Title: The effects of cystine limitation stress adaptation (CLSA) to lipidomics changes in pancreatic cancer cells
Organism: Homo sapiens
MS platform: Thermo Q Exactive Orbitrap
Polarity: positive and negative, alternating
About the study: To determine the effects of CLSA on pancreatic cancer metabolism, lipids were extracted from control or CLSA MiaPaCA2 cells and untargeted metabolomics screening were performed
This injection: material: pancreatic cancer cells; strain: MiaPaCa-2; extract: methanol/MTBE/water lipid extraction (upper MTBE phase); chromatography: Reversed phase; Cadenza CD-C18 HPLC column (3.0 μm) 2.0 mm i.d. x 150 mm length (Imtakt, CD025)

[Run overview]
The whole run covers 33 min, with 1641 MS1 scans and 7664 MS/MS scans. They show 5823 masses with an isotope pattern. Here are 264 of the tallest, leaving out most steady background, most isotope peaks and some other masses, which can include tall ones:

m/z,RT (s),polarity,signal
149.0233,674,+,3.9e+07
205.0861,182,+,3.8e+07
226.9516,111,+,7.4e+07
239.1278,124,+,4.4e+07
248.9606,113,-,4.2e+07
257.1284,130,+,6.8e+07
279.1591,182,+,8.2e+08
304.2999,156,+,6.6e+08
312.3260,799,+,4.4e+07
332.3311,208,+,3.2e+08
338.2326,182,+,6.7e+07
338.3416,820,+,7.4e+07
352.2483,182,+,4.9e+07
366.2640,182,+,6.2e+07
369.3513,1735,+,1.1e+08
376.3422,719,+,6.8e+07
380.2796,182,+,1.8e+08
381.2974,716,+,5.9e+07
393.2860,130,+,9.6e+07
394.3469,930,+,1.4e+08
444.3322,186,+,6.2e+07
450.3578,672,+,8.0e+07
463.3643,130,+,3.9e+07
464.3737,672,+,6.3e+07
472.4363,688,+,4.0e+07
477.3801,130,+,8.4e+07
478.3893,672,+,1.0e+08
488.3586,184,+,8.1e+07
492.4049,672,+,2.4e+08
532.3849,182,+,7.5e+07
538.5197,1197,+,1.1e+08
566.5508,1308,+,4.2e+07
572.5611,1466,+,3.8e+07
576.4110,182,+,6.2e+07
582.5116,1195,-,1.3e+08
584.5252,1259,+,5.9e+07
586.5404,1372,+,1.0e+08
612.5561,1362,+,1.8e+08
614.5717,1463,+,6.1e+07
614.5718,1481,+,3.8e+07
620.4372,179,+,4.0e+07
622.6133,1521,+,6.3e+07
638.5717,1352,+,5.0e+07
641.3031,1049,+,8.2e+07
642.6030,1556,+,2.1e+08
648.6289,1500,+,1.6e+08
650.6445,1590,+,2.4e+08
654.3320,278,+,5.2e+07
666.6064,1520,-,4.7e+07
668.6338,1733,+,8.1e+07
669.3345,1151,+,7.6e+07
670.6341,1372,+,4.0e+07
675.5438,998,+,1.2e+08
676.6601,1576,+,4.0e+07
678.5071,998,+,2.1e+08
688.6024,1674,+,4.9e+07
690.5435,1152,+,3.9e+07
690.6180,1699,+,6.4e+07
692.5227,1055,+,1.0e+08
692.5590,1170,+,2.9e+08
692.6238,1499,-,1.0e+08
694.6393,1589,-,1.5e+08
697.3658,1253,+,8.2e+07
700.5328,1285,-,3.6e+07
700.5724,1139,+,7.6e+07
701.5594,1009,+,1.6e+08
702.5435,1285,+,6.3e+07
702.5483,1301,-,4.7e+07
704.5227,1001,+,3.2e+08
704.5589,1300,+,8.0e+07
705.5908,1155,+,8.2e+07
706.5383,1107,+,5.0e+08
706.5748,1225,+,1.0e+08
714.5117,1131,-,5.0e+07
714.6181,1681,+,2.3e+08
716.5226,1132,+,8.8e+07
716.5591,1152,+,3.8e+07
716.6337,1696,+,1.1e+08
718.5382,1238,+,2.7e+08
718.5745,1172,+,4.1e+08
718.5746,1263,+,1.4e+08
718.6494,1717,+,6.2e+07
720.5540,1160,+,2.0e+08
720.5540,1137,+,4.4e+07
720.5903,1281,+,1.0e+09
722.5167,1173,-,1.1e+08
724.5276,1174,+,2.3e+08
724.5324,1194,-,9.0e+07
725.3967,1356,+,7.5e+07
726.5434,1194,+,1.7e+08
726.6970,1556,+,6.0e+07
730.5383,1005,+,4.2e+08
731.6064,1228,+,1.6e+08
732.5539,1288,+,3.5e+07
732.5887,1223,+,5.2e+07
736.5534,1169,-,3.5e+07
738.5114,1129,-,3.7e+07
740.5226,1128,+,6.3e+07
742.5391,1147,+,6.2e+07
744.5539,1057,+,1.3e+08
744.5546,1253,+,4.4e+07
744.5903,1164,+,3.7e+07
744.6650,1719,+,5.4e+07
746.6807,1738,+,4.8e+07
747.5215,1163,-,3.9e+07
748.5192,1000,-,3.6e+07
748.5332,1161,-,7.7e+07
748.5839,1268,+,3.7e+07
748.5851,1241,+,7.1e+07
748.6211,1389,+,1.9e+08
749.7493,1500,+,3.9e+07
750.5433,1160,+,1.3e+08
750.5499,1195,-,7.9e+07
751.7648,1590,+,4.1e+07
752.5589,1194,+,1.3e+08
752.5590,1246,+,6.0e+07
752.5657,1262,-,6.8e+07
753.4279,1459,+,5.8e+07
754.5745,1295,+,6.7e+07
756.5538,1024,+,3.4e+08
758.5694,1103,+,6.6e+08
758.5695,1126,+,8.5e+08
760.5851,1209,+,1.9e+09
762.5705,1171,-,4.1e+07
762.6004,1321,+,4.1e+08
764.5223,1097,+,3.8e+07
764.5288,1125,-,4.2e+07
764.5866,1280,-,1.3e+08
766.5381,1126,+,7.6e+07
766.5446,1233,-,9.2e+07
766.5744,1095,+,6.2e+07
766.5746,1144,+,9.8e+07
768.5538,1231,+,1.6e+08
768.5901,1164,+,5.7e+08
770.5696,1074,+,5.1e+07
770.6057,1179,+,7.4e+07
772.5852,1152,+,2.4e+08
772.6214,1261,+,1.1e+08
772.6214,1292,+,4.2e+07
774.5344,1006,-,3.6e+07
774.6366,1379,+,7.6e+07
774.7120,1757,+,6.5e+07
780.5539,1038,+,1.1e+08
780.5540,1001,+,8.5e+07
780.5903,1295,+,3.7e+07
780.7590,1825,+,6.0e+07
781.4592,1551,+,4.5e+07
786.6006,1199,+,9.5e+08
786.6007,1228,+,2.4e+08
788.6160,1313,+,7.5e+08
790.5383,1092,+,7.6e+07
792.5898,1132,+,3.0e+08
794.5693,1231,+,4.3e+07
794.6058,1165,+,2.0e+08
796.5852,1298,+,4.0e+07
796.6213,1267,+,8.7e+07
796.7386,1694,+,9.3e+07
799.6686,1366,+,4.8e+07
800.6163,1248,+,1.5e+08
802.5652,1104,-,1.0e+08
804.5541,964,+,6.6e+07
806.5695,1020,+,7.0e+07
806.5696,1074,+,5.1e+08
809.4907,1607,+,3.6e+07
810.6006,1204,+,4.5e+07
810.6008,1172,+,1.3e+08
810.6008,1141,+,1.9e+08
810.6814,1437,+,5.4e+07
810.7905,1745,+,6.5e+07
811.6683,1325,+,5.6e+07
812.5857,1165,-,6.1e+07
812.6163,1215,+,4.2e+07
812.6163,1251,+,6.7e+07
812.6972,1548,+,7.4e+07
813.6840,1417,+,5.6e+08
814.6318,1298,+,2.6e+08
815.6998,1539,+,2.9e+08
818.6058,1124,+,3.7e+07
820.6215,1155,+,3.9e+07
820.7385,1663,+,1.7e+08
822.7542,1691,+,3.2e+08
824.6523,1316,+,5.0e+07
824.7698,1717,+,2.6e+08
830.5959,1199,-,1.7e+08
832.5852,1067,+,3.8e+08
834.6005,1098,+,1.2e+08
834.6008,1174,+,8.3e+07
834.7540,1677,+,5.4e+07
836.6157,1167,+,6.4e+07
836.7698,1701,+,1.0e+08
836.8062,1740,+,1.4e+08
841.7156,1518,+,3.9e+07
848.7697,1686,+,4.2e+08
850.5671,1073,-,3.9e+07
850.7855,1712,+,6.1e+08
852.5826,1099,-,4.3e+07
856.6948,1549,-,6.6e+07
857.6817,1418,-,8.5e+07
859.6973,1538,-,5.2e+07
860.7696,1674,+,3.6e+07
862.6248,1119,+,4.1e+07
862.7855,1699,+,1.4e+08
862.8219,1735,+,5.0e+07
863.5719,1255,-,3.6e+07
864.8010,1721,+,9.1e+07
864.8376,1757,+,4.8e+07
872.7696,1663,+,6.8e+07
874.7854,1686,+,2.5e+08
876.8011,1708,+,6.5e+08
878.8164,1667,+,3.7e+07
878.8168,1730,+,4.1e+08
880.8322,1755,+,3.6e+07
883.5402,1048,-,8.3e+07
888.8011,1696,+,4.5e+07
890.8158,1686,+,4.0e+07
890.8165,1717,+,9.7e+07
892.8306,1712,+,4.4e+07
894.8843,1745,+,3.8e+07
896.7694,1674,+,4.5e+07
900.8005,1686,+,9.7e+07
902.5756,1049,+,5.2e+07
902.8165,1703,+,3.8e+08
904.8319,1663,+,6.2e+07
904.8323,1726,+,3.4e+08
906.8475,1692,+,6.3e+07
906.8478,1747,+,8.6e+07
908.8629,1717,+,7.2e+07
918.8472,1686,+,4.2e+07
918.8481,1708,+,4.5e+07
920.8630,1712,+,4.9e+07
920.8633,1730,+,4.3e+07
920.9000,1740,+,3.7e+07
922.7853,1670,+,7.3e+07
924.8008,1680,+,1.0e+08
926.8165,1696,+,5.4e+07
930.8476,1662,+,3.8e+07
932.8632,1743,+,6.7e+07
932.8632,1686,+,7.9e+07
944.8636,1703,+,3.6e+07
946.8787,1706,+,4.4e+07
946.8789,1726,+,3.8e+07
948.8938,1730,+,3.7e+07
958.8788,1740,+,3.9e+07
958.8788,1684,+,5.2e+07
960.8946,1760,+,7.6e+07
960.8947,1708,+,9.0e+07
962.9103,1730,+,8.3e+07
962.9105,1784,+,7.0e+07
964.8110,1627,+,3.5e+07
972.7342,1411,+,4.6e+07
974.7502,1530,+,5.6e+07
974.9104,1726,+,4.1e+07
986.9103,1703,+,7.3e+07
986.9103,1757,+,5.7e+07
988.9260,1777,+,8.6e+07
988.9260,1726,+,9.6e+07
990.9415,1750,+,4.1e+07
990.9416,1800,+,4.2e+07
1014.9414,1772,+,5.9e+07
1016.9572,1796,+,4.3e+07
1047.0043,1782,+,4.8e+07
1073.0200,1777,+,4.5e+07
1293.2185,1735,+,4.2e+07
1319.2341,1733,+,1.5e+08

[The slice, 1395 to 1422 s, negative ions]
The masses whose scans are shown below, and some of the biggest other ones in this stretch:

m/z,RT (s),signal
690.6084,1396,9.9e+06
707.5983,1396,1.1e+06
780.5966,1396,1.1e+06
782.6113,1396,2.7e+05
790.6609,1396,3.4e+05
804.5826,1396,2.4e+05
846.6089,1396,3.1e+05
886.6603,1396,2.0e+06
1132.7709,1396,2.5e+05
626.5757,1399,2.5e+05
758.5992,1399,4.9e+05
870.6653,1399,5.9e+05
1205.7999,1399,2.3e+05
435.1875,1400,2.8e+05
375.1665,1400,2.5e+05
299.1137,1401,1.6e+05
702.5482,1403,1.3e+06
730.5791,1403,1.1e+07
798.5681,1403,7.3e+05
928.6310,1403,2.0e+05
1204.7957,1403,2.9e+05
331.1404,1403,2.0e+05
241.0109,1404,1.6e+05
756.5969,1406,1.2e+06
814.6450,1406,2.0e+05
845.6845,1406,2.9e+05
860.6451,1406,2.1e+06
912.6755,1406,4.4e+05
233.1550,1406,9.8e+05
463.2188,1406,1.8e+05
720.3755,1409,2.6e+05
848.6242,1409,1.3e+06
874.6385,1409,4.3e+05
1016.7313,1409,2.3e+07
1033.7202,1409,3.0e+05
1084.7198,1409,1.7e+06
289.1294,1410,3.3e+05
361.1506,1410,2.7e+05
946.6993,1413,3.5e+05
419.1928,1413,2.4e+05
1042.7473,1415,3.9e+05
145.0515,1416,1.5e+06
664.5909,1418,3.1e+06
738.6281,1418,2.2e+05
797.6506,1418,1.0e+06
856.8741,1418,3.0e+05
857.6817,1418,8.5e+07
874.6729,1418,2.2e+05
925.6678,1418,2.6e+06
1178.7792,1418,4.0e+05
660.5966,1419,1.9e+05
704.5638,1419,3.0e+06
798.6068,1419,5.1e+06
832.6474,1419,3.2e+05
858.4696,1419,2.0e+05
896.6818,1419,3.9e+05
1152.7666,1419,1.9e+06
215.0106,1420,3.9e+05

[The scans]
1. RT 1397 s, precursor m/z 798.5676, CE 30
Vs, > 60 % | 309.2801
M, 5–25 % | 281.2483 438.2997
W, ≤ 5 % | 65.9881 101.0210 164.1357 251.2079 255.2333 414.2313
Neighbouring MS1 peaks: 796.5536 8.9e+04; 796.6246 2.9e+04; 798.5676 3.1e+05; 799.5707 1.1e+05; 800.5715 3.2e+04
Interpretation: Likely the lipid PE O-36:1 (C41H82NO7P, [M-H+HCOONa]-). This ion alone may not settle the call. Confidence 0.82.
Peak formulas, by exact mass:
- 281.2483 C18H33O2-
- 309.2801 C20H37O2-

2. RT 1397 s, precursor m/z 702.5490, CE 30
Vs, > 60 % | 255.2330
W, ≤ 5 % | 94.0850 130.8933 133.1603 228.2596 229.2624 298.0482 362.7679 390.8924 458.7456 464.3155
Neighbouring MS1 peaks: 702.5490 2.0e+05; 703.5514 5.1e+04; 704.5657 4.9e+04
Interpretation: Candidate ion formulas, none certain: C46H72NO4-, score 0.32.

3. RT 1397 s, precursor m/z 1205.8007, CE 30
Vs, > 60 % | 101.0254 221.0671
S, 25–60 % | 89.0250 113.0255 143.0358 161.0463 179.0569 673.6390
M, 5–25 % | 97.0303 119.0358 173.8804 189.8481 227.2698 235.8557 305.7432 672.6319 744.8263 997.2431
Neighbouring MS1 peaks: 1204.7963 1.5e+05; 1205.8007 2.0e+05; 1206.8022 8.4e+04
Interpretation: Low-mass fragments fit 97.0303 C5H5O2-, 89.0250 C3H5O3-. Commonly read as 89.0250 (lactate), though other structures fit.

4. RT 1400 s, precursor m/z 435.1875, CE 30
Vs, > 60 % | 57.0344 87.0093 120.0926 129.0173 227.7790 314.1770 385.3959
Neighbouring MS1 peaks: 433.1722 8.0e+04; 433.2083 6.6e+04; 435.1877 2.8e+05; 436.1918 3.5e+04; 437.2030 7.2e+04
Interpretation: Best ion formula, uncertain: C19H31O11-. Much of the strong signal is not assigned to this ion.

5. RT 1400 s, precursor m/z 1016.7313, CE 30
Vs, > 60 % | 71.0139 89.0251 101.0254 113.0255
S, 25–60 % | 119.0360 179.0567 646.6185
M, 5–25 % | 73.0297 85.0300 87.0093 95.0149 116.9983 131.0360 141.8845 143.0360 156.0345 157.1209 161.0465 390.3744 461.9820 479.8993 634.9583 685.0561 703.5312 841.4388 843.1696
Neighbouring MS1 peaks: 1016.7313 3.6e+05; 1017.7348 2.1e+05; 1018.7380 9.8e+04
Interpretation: Low-mass fragments fit 89.0251 C3H5O3-, 87.0093 C3H3O3-, 85.0300 C4H5O2-, 73.0297 C3H5O2-, 71.0139 C3H3O2-. Commonly read as 89.0251 (lactate), though other structures fit.

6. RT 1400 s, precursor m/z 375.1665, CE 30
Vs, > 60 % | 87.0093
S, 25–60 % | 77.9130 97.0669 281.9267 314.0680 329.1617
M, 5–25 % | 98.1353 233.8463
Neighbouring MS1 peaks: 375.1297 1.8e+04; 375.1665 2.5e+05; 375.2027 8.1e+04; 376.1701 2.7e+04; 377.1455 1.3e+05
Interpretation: Best ion formula, uncertain: C17H27O9-. Confidence 0.71.
Peak formulas, by exact mass:
- 87.0093 C3H3O3-
- 97.0669 C6H9O-
- 329.1617 C16H25O7- loss of CH2O2

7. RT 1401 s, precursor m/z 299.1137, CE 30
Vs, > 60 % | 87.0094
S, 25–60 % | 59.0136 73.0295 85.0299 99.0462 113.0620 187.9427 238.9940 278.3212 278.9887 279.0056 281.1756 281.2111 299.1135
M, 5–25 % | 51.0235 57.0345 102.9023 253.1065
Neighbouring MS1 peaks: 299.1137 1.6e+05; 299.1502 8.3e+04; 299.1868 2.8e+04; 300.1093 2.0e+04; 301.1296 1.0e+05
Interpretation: Best ion formula, uncertain: C14H19O7-.

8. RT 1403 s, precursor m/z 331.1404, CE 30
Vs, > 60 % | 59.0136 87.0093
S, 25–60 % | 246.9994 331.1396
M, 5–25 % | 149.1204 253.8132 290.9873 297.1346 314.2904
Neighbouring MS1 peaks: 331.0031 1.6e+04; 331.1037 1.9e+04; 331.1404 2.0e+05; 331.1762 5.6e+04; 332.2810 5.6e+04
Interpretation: Best ion formula, uncertain: C15H23O8-. Confidence 0.54.
Peak formulas, by exact mass:
- 59.0136 C2H3O2-
- 87.0093 C3H3O3-
- 331.1396 C15H23O8- (precursor)

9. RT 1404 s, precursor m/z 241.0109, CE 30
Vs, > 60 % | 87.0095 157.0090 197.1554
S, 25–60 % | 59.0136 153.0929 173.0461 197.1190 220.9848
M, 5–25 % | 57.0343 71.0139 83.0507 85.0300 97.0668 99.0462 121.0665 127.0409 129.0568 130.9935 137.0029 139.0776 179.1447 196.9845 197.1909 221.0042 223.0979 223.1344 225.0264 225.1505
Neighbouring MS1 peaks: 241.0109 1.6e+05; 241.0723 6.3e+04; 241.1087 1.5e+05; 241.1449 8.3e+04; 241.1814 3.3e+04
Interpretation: Low-mass fragments fit 127.0409 C6H7O3-, 87.0095 C3H3O3-, 85.0300 C4H5O2-, 83.0507 C5H7O-, 71.0139 C3H3O2-, 59.0136 C2H3O2-, 57.0343 C3H5O-. The spectrum may be mixed.

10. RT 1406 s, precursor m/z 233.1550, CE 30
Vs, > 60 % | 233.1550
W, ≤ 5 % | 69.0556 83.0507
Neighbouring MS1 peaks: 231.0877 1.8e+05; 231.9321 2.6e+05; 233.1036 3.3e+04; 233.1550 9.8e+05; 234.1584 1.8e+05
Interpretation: Best ion formula, uncertain: C15H21O2-. This scan alone may not settle the call. Confidence 0.88.
Peak formulas, by exact mass:
- 83.0507 C5H7O- loss of C10H14O
- 233.1550 C15H21O2- (precursor)

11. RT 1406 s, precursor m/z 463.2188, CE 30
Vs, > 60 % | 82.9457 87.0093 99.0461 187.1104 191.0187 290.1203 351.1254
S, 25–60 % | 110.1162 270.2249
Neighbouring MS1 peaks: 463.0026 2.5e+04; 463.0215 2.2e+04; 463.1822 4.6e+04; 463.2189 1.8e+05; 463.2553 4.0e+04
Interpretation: Best ion formula, uncertain: C21H35O11-. Much of the strong signal is not assigned to this ion.

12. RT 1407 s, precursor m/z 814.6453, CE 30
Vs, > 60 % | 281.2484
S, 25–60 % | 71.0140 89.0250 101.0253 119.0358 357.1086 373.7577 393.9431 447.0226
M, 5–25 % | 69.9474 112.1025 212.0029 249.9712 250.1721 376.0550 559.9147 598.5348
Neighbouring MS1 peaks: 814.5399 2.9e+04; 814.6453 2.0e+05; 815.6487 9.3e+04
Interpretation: Low-mass fragments fit 101.0253 C4H5O3-, 89.0250 C3H5O3-, 71.0140 C3H3O2-. Commonly read as 89.0250 (lactate), though other structures fit.

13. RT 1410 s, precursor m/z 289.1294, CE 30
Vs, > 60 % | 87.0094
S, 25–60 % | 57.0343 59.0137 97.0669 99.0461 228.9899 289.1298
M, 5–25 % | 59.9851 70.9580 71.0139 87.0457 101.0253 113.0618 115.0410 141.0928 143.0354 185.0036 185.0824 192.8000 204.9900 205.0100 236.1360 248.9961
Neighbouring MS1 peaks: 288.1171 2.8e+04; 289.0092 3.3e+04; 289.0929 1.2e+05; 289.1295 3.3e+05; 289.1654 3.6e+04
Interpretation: Best ion formula, uncertain: C13H21O7-. Confidence 0.72.
Peak formulas, by exact mass:
- 57.0343 C3H5O-
- 59.0137 C2H3O2-
- 71.0139 C3H3O2-
- 87.0094 C3H3O3-
- 87.0457 C4H7O2-
- 97.0669 C6H9O- loss of C7H12O6
- 99.0461 C5H7O2- loss of C8H14O5
- 101.0253 C4H5O3- loss of C9H16O4
- 113.0618 C6H9O2- loss of C7H12O5
- 115.0410 C5H7O3- loss of C8H14O4
- 141.0928 C8H13O2- loss of C5H8O5
- 143.0354 C6H7O4- loss of C7H14O3
- 185.0824 C9H13O4- loss of C4H8O3
- 289.1298 C13H21O7- (precursor)

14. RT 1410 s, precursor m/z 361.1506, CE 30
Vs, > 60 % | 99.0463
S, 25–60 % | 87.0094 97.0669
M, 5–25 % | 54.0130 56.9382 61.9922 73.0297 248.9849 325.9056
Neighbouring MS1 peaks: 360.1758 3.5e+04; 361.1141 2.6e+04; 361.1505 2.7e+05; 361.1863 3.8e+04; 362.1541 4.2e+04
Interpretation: Best ion formula, uncertain: C16H25O9-.

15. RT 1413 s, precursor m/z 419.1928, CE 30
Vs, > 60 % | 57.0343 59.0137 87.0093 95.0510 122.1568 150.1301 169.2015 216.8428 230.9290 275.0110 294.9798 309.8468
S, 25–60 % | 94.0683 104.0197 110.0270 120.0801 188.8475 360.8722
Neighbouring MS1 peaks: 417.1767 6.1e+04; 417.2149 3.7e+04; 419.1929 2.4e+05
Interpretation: Best ion formula, uncertain: C19H31O10-. Much of the strong signal is not assigned to this ion.

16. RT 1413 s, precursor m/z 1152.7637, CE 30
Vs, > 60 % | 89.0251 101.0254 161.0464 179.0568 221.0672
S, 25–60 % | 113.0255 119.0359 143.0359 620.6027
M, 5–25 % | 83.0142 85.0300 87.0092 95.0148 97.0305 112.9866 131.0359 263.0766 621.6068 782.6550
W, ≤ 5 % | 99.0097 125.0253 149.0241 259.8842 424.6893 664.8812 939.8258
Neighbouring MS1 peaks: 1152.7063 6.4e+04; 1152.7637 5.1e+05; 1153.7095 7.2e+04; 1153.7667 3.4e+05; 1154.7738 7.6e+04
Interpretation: Tentatively CCCCCCCCCCCCCC=CC(O)C(COC1OC(COC2OC(CO)C(OC3OC(CO)C(O)C(O)C3O)C(O)C2O)C(O)C(O)C1O)NC(=O)CCCCCCCCCCCCCCCCCCCCC or a related isomer (C58H109NO18, [M+HCOO]-). Confidence 0.53.
Ranked candidates for C58H109NO18 [M+HCOO]-:
- CCCCCCCCCCCCCC=CC(O)C(COC1OC(COC2OC(CO)C(OC3OC(CO)C(O)C(O)C3O)C(O)C2O)C(O)C(O)C1O)NC(=O)CCCCCCCCCCCCCCCCCCCCC 0.12
- CCCCCCCCCCCCCC=CC(O)C(COC1OC(CO)C(OC2OC(CO)C(OC3OC(CO)C(O)C(O)C3O)C(O)C2O)C(O)C1O)NC(=O)CCCCCCCCCCCCCCCCCCCCC 0.10
- iGb3Cer d18:1/22:0, CCCCCCCCCCCCCC=CC(O)C(COC1OC(CO)C(OC2OC(CO)C(O)C(OC3OC(CO)C(O)C(O)C3O)C2O)C(O)C1O)NC(=O)CCCCCCCCCCCCCCCCCCCCC 0.05
- CCCCCCCCCCCCCC=CC(O)C(COC1OC(COC2OC(COC3OC(CO)C(O)C(O)C3O)C(O)C(O)C2O)C(O)C(O)C1O)NC(=O)CCCCCCCCCCCCCCCCCCCCC (in silico) 0.04
- CCCCCCCCCCCCCCCCCC=CC(O)C(COC1OC(CO)C(OC2OC(CO)C(OC3OC(CO)C(O)C(O)C3O)C(O)C2O)C(O)C1O)NC(=O)CCCCCCCCCCCCCCCCC 0.03
- other 0.66
Peak formulas, by exact mass:
- 83.0142 C4H3O2-
- 85.0300 C4H5O2-
- 87.0092 C3H3O3-
- 89.0251 C3H5O3-
- 95.0148 C5H3O2-
- 97.0305 C5H5O2-
- 101.0254 C4H5O3-
- 113.0255 C5H5O3-
- 119.0359 C4H7O4-
- 125.0253 C6H5O3-
- 131.0359 C5H7O4-
- 143.0359 C6H7O4-
- 161.0464 C6H9O5-
- 179.0568 C6H11O6-
- 221.0672 C8H13O7-
- 263.0766 C10H15O8-
- 782.6550 C46H88NO8-

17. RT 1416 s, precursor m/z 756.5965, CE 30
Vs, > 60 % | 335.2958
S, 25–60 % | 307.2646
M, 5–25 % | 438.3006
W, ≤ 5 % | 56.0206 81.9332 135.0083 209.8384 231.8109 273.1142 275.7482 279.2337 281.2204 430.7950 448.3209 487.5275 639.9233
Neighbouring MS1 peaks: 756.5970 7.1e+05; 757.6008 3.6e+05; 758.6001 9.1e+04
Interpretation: Candidate ion formulas, none certain: C43H82NO9-, score 0.25; C50H78NO4-, score 0.20.

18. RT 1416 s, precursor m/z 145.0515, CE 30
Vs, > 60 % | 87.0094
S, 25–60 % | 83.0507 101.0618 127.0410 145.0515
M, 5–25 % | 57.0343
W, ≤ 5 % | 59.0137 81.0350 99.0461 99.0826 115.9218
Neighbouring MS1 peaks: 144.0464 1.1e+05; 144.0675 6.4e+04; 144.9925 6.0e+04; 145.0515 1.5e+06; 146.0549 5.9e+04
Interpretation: Best ion formula, uncertain: C6H9O4-. Confidence 0.90.
Peak formulas, by exact mass:
- 57.0343 C3H5O- loss of C3H4O3
- 59.0137 C2H3O2- loss of C4H6O2
- 83.0507 C5H7O- loss of CH2O3
- 87.0094 C3H3O3- loss of C3H6O
- 101.0618 C5H9O2- loss of CO2
- 127.0410 C6H7O3- loss of H2O
- 145.0515 C6H9O4- (precursor)

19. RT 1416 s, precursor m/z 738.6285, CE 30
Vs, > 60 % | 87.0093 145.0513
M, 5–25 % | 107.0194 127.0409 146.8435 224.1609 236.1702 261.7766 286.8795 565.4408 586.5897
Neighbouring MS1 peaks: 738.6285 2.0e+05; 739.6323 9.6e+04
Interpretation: Low-mass fragments fit 127.0409 C6H7O3-, 87.0093 C3H3O3-. Candidate ion formulas, none certain: C43H85N3O4P-, score 0.08.

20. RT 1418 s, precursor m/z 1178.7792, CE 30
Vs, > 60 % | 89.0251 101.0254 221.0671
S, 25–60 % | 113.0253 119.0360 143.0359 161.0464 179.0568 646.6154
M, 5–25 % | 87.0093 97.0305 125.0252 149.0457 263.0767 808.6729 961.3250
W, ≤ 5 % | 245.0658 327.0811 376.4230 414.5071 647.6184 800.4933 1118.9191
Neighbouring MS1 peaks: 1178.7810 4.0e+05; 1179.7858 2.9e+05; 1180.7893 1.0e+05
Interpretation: Likely formula C60H111NO18 ([M+HCOO]-, ion C61H112NO20-). Confidence 0.95.
Ranked candidates for C60H111NO18 [M+HCOO]-:
- CCCCCCCCC=CCCCCCCCCCCCCCC(=O)NC(COC1OC(CO)C(OC2OC(CO)C(OC3OC(CO)C(O)C(O)C3O)C(O)C2O)C(O)C1O)C(O)C=CCCCCCCCCCCCCC 0.08
- iGb3Cer d18:1/24:1, CCCCCCCCC=CCCCCCCCCCCCCCC(=O)NC(COC1OC(CO)C(OC2OC(CO)C(O)C(OC3OC(CO)C(O)C(O)C3O)C2O)C(O)C1O)C(O)C=CCCCCCCCCCCCCC 0.05
- other 0.87
Peak formulas, by exact mass:
- 87.0093 C3H3O3-
- 89.0251 C3H5O3-
- 97.0305 C5H5O2-
- 101.0254 C4H5O3-
- 113.0253 C5H5O3-
- 119.0360 C4H7O4-
- 125.0252 C6H5O3-
- 143.0359 C6H7O4-
- 149.0457 C5H9O5-
- 161.0464 C6H9O5-
- 179.0568 C6H11O6-
- 221.0671 C8H13O7-
- 245.0658 C10H13O7-
- 263.0767 C10H15O8-

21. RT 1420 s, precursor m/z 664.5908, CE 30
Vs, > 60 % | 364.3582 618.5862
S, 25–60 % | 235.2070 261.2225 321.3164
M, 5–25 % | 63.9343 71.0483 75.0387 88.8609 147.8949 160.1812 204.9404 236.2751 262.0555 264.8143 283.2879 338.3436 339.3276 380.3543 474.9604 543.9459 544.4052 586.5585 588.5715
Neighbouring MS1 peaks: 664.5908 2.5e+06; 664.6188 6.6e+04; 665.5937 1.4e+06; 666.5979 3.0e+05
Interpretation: Mass differences fit CH2O2 to 618.5862. Candidate ion formulas, none certain: C41H78NO5-, score 0.64. Assuming C41H78NO5-: assigned ions: 618.5862 C40H76NO3-, 588.5715 C39H74NO2-, 586.5585 C39H72NO2-, 380.3543 C24H46NO2-, 364.3582 C24H46NO-, 339.3276 C22H43O2-, 338.3436 C22H44NO-, 321.3164 C22H41O-, 261.2225 C18H29O-, 235.2070 C16H27O-.

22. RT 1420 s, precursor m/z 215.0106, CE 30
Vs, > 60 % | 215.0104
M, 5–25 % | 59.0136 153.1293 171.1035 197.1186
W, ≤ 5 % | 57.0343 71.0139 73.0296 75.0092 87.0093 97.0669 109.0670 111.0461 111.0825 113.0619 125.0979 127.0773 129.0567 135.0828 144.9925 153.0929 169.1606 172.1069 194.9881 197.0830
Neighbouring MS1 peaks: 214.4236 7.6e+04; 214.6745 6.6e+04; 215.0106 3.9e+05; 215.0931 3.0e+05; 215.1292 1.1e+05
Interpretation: Low-mass fragments fit 87.0093 C3H3O3-, 73.0296 C3H5O2-, 71.0139 C3H3O2-, 59.0136 C2H3O2-, 57.0343 C3H5O-. The spectrum may be mixed.

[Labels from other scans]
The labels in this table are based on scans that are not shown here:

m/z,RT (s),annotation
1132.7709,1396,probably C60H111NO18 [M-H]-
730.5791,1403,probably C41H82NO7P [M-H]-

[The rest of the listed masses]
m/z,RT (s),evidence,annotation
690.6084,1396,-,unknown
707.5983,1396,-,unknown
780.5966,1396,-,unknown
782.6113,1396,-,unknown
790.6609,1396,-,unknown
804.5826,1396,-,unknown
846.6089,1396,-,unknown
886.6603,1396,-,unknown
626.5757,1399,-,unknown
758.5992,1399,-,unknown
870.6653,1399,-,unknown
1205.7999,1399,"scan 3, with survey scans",probably an isotope peak of 1204.7957
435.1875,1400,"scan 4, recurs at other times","tentatively C19H31O11- (the spectrum may be mixed) (perhaps background, or a peak's tail)"
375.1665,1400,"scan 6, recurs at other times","tentatively C17H27O9- (perhaps background, or a peak's tail)"
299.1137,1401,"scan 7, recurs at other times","tentatively C14H19O7- (perhaps background, or a peak's tail)"
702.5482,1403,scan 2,unknown
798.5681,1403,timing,probably [M-H+HCOONa]- of the molecule that gives 730.5791 (C41H82NO7P)
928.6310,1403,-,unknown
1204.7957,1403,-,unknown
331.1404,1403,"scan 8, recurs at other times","tentatively C15H23O8- (perhaps background, or a peak's tail)"
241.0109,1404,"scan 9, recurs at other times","unknown (perhaps background, or a peak's tail)"
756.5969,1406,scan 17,unknown
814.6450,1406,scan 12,unknown
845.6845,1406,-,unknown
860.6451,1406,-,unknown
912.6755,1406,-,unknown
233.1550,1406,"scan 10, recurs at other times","tentatively C15H21O2- (perhaps background, or a peak's tail)"
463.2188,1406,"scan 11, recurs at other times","tentatively C21H35O11- (the spectrum may be mixed) (perhaps background, or a peak's tail)"
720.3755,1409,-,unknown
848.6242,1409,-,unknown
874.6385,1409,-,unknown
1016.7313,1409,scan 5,unknown
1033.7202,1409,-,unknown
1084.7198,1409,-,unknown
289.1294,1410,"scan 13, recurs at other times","tentatively C13H21O7- (perhaps background, or a peak's tail)"
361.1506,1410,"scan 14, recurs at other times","tentatively C16H25O9- (perhaps background, or a peak's tail)"
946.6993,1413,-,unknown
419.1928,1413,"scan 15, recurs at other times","tentatively C19H31O10- (the spectrum may be mixed) (perhaps background, or a peak's tail)"
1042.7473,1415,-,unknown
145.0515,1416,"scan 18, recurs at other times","tentatively C6H9O4- (perhaps background, or a peak's tail)"
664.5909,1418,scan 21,unknown
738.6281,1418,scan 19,unknown
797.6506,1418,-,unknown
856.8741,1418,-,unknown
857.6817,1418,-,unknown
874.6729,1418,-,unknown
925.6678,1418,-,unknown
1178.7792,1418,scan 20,probably C60H111NO18 [M+HCOO]-
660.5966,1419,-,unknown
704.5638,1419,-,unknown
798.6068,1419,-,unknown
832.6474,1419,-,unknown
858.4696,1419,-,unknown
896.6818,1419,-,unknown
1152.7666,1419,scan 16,"tentatively CCCCCCCCCCCCCC=CC(O)C(COC1OC(COC2OC(CO)C(OC3OC(CO)C(O)C(O)C3O)C(O)C2O)C(O)C(O)C1O)NC(=O)CCCCCCCCCCCCCCCCCCCCC or an isomer, C58H109NO18 [M+HCOO]-"
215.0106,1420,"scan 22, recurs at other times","unknown (perhaps background, or a peak's tail)"

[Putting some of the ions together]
- At 1403 s, 2 masses probably come from one molecule, C41H82NO7P: 730.5791 [M-H]- and 798.5681 [M-H+HCOONa]-.